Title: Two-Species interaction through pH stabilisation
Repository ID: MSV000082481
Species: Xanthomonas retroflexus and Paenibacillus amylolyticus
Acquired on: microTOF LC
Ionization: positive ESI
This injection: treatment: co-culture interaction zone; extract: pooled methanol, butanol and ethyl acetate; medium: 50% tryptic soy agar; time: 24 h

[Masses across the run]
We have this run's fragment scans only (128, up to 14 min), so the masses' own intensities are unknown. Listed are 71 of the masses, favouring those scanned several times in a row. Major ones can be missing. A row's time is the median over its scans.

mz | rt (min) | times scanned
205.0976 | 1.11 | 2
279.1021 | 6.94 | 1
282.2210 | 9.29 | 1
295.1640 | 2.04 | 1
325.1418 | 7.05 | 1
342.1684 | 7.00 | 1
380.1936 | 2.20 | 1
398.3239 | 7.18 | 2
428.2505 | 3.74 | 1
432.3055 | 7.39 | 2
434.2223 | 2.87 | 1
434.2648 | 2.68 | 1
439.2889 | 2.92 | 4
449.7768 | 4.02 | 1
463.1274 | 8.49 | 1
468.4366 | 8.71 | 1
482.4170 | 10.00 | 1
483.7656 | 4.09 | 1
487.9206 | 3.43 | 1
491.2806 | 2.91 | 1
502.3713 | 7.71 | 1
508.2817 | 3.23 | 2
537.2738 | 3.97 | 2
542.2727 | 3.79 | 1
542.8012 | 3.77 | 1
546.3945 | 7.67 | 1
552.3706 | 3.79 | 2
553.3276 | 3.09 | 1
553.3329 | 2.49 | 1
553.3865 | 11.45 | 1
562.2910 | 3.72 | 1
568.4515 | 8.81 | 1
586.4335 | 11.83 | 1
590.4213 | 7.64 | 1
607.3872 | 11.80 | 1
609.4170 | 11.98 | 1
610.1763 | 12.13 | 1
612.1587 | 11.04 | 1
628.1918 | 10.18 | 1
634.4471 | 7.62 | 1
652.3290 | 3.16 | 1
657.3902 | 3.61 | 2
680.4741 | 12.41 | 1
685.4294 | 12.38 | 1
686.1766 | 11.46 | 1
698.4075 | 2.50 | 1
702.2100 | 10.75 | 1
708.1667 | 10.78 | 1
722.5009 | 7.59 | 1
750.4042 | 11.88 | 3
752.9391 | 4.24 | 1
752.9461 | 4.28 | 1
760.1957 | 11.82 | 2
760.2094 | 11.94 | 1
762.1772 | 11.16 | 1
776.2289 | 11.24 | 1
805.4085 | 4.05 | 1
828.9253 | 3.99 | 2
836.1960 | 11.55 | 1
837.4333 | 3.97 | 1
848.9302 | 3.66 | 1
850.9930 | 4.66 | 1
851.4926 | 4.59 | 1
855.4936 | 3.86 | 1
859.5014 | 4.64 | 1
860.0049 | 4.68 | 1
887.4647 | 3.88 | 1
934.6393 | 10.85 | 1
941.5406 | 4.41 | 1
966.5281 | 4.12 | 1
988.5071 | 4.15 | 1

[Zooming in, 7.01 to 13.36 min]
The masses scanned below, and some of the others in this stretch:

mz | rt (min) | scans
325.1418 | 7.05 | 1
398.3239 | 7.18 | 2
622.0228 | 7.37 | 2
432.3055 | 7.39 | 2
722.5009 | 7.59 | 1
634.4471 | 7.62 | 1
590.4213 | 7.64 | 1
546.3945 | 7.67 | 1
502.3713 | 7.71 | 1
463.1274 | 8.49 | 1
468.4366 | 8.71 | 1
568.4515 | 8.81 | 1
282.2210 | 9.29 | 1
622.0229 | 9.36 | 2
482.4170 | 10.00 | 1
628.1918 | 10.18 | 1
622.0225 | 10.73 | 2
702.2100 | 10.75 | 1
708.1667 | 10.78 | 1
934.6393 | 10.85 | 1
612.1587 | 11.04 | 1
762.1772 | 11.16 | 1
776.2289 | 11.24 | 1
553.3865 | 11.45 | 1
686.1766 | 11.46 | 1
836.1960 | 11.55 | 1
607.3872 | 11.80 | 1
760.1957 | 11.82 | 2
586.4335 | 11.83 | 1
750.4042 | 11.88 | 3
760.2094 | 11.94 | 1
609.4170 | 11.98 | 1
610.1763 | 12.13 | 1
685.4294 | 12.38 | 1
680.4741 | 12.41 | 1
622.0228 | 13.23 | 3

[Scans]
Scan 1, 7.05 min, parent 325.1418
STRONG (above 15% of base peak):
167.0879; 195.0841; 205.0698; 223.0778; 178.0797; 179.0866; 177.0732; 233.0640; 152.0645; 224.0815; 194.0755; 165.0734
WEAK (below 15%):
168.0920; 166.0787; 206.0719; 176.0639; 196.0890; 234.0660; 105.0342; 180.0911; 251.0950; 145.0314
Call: Ion C20H21O4+, likely [M+H]+ of C20H20O4; structure open.
Assigned peaks: 105.0342 C7H5O+; 167.0879 C13H11+; 179.0866 C14H11+; 223.0778 C15H11O2+
Candidates for C20H20O4 [M+H]+, with the chance of each: diethyl (E)-2,3-diphenylbut-2-enedioate, CCOC(=O)C(=C(C(=O)OCC)c1ccccc1)c1ccccc1 (34%); not listed (66%)

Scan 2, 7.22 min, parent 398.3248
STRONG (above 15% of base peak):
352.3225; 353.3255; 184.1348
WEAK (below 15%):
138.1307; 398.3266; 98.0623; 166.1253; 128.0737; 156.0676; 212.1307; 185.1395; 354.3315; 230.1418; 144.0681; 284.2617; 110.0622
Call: Ion formula probably C23H44NO4+.
Assigned peaks: 98.0623 C5H8NO+; 156.0676 C7H10NO3+; 166.1253 C10H16NO+; 184.1348 C10H18NO2+; 212.1307 C11H18NO3+; 352.3225 C22H42NO2+; 398.3266 precursor

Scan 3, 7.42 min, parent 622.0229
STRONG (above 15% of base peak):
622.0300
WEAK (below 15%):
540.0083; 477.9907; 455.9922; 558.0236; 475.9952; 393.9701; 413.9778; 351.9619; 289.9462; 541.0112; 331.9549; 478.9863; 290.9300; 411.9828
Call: Likely inorganic or metal-containing ion. A better scan would help confirm this.

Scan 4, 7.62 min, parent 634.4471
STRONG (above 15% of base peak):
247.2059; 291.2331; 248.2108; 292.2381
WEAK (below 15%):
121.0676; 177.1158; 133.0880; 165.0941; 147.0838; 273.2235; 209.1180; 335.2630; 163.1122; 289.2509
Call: Likely Nonoxynol-9, CCCCCCCCCc1ccc(OCCOCCOCCOCCOCCOCCOCCOCCOCCO)cc1 (C33H60O10, [M+NH4]+). Class: Phenol ethers.
Assigned peaks: 133.0880 C6H13O3+ from *CCOCCOCCO; 163.1122 C11H15O+; 209.1180 C12H17O3+; 247.2059 C17H27O+ from *CCOc1ccc(CCCCCCCCC)cc1; 273.2235 C19H29O+; 289.2509 C20H33O+; 291.2331 C19H31O2+ from *CCOCCOc1ccc(CCCCCCCCC)cc1
Candidates for C33H60O10 [M+NH4]+, with the chance of each: Nonoxynol-9, CCCCCCCCCc1ccc(OCCOCCOCCOCCOCCOCCOCCOCCOCCO)cc1 (72%); CCC(C)CCC(CC)c1ccc(OCCOCCOCCOCCOCCOCCOCCOCCOCCO)cc1 (7%); CCCCCCC(C)(C)c1ccc(OCCOCCOCCOCCOCCOCCOCCOCCOCCO)cc1 (5%); CCC(C)CC(C)(CC)c1ccc(OCCOCCOCCOCCOCCOCCOCCOCCOCCO)cc1 (4%); not listed (12%)

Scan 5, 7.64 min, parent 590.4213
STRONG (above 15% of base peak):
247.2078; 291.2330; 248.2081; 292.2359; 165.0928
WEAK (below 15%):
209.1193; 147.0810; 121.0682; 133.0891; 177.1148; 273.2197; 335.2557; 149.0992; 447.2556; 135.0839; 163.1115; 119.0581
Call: Ion C31H60NO9+, likely [M+NH4]+ of C31H56O9; structure open. A better scan would help confirm this.
Assigned peaks: 147.0810 C10H11O+; 165.0928 C10H13O2+; 209.1193 C12H17O3+; 247.2078 C17H27O+; 273.2197 C19H29O+; 291.2330 C19H31O2+
Candidates for C31H56O9 [M+NH4]+, with the chance of each: CCCCCCC(C)(C)c1ccc(OCCOCCOCCOCCOCCOCCOCCOCCO)cc1 (16%); CCCCCCCCCc1ccc(OCCOCCOCCOCCOCCOCCOCCOCCO)cc1 (15%); not listed (69%)

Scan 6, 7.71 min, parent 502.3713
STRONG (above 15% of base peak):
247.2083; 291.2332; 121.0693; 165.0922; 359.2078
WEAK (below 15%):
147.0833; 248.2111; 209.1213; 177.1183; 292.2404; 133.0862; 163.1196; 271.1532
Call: Tentatively CCCCCCCCCc1ccc(OCCOCCOCCOCCOCCOCCO)cc1 or a related isomer (C27H48O7, [M+NH4]+).
Assigned peaks: 165.0922 C10H13O2+; 247.2083 C17H27O+; 271.1532 C14H23O5+; 359.2078 C18H31O7+
Candidates for C27H48O7 [M+NH4]+, with the chance of each: CCCCCCCCCc1ccc(OCCOCCOCCOCCOCCOCCO)cc1 (37%); CCCCCCC(C)(C)c1ccc(OCCOCCOCCOCCOCCOCCO)cc1 (29%); CCC(C)CCC(CC)c1ccc(OCCOCCOCCOCCOCCOCCO)cc1 (4%); not listed (30%)

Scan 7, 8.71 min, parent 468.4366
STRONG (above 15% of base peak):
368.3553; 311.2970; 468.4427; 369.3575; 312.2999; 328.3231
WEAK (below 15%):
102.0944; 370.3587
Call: [M+H]+ of C29H57NO3; probably CCCCCCCCCCCCCCCCCC(=O)OCCN1C(C)(C)CC(O)CC1(C)C or a near isomer. Class: Fatty Acyls.
Assigned peaks: 311.2970 C20H39O2+; 328.3231 C20H42NO2+; 368.3553 C23H46NO2+; 468.4427 precursor

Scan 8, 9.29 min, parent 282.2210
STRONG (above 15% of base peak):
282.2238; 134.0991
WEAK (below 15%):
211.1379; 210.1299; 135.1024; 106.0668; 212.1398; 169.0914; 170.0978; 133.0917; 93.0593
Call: Composition C20H28N+; not identified further.

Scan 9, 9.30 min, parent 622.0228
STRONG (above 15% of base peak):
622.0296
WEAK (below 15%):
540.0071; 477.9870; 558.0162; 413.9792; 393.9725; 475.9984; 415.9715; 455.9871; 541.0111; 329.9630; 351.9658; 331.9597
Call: Likely inorganic or metal-containing ion. A better scan would help confirm this.

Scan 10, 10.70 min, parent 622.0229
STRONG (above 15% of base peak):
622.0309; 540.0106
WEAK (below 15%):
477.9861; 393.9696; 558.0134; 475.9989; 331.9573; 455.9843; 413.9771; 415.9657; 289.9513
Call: Likely inorganic or metal-containing ion. A better scan would help confirm this.

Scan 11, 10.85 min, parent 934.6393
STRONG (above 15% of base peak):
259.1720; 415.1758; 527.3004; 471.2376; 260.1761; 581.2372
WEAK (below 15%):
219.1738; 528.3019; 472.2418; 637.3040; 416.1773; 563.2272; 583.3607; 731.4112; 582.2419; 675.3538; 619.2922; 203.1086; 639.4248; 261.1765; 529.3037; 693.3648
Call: Ion formula probably C56H88NO10+. Another ion of the same compound would help confirm this.
Assigned peaks: 219.1738 C15H23O+; 259.1720 C17H23O2+; 527.3004 C31H43O7+; 581.2372 C32H37O10+; 583.3607 C35H51O7+; 637.3040 C36H45O10+

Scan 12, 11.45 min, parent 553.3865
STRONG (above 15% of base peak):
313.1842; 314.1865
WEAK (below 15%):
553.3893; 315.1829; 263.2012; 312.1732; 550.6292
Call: Ion formula probably C30H58NaO5S+. A better scan would help confirm this.
Candidates for C30H58O5S [M+Na]+, with the chance of each: Didodecyl 3,3'-sulphinylbispropionate, CCCCCCCCCCCCOC(=O)CC[S+]([O-])CCC(=O)OCCCCCCCCCCCC (24%); not listed (76%)

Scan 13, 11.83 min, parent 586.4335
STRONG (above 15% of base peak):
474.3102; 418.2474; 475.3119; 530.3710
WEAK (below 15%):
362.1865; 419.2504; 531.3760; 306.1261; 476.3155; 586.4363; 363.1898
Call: Ion C36H61NO3P+, likely [M+H]+ of C36H60NO3P; structure open. Class: Benzene and substituted derivatives.
Assigned peaks: 362.1865 C20H29NO3P+; 474.3102 C28H45NO3P+; 586.4363 precursor
Candidates for C36H60NO3P [M+H]+, with the chance of each: CCCCN(CCCC)P(=O)(Oc1ccc(C(C)(C)C)cc1C(C)(C)C)Oc1ccc(C(C)(C)C)cc1C(C)(C)C (in silico) (11%); CC(C)(C)c1cc(C(C)(C)C)c(OP(N)(=O)Oc2c(C(C)(C)C)cc(C(C)(C)C)cc2C(C)(C)C)c(C(C)(C)C)c1 (in silico) (3%); not listed (86%)

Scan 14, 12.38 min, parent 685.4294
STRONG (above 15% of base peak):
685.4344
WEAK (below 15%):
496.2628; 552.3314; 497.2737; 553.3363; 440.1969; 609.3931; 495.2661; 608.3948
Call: Ion formula probably C42H63NaO4P+. Another ion of the same compound would help confirm this.

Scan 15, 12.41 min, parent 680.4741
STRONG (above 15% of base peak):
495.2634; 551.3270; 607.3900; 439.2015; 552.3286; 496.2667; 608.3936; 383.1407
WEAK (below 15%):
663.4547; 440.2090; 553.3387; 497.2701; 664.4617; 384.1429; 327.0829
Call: Ion formula probably C42H67NO4P+.
Assigned peaks: 383.1407 C22H24O4P+; 439.2015 C26H32O4P+; 495.2634 C30H40O4P+; 551.3270 C34H48O4P+; 607.3900 C38H56O4P+; 663.4547 C42H64O4P+

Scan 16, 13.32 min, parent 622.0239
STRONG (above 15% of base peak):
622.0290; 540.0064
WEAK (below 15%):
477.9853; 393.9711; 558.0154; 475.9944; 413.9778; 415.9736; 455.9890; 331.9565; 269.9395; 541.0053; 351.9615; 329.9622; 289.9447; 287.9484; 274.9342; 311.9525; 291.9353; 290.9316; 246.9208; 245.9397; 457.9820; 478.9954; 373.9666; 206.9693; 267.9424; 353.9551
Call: Likely inorganic or metal-containing ion. A better scan would help confirm this.

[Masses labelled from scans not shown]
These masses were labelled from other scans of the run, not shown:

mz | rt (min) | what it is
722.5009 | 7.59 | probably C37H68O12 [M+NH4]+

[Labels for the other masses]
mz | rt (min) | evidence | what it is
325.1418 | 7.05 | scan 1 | probably C20H20O4 [M+H]+
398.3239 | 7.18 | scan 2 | tentatively C23H44NO4+
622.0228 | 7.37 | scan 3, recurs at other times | probably an inorganic or metal-containing ion (perhaps background, or a peak's tail)
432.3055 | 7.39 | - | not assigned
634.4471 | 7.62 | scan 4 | likely Nonoxynol-9, C33H60O10 [M+NH4]+, usually a lab contaminant
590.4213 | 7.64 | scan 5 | probably C31H56O9 [M+NH4]+
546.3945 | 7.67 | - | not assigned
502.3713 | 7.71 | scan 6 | tentatively CCCCCCCCCc1ccc(OCCOCCOCCOCCOCCOCCO)cc1 or an isomer, C27H48O7 [M+NH4]+, usually a lab contaminant
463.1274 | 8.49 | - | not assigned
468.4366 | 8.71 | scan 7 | likely CCCCCCCCCCCCCCCCCC(=O)OCCN1C(C)(C)CC(O)CC1(C)C or an isomer, C29H57NO3 [M+H]+, usually a lab contaminant
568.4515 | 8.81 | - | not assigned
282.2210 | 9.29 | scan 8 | probably C20H28N+
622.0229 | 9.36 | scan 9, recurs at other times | probably an inorganic or metal-containing ion (perhaps background, or a peak's tail)
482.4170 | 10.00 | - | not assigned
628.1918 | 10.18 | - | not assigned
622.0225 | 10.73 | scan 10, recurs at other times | probably an inorganic or metal-containing ion (perhaps background, or a peak's tail)
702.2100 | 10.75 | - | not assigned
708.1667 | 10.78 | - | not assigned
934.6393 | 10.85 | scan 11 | tentatively C56H88NO10+
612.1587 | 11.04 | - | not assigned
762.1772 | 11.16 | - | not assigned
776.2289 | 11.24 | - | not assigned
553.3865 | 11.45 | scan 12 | tentatively C30H58NaO5S+
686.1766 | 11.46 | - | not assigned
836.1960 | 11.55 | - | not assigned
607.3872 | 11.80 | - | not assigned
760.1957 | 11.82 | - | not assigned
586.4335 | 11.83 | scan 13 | probably C36H60NO3P [M+H]+
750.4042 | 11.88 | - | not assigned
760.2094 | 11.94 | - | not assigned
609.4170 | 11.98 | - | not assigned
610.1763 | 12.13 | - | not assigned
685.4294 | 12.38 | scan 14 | tentatively C42H63NaO4P+
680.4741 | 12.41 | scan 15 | tentatively C42H67NO4P+
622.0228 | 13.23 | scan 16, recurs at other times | probably an inorganic or metal-containing ion (perhaps background, or a peak's tail)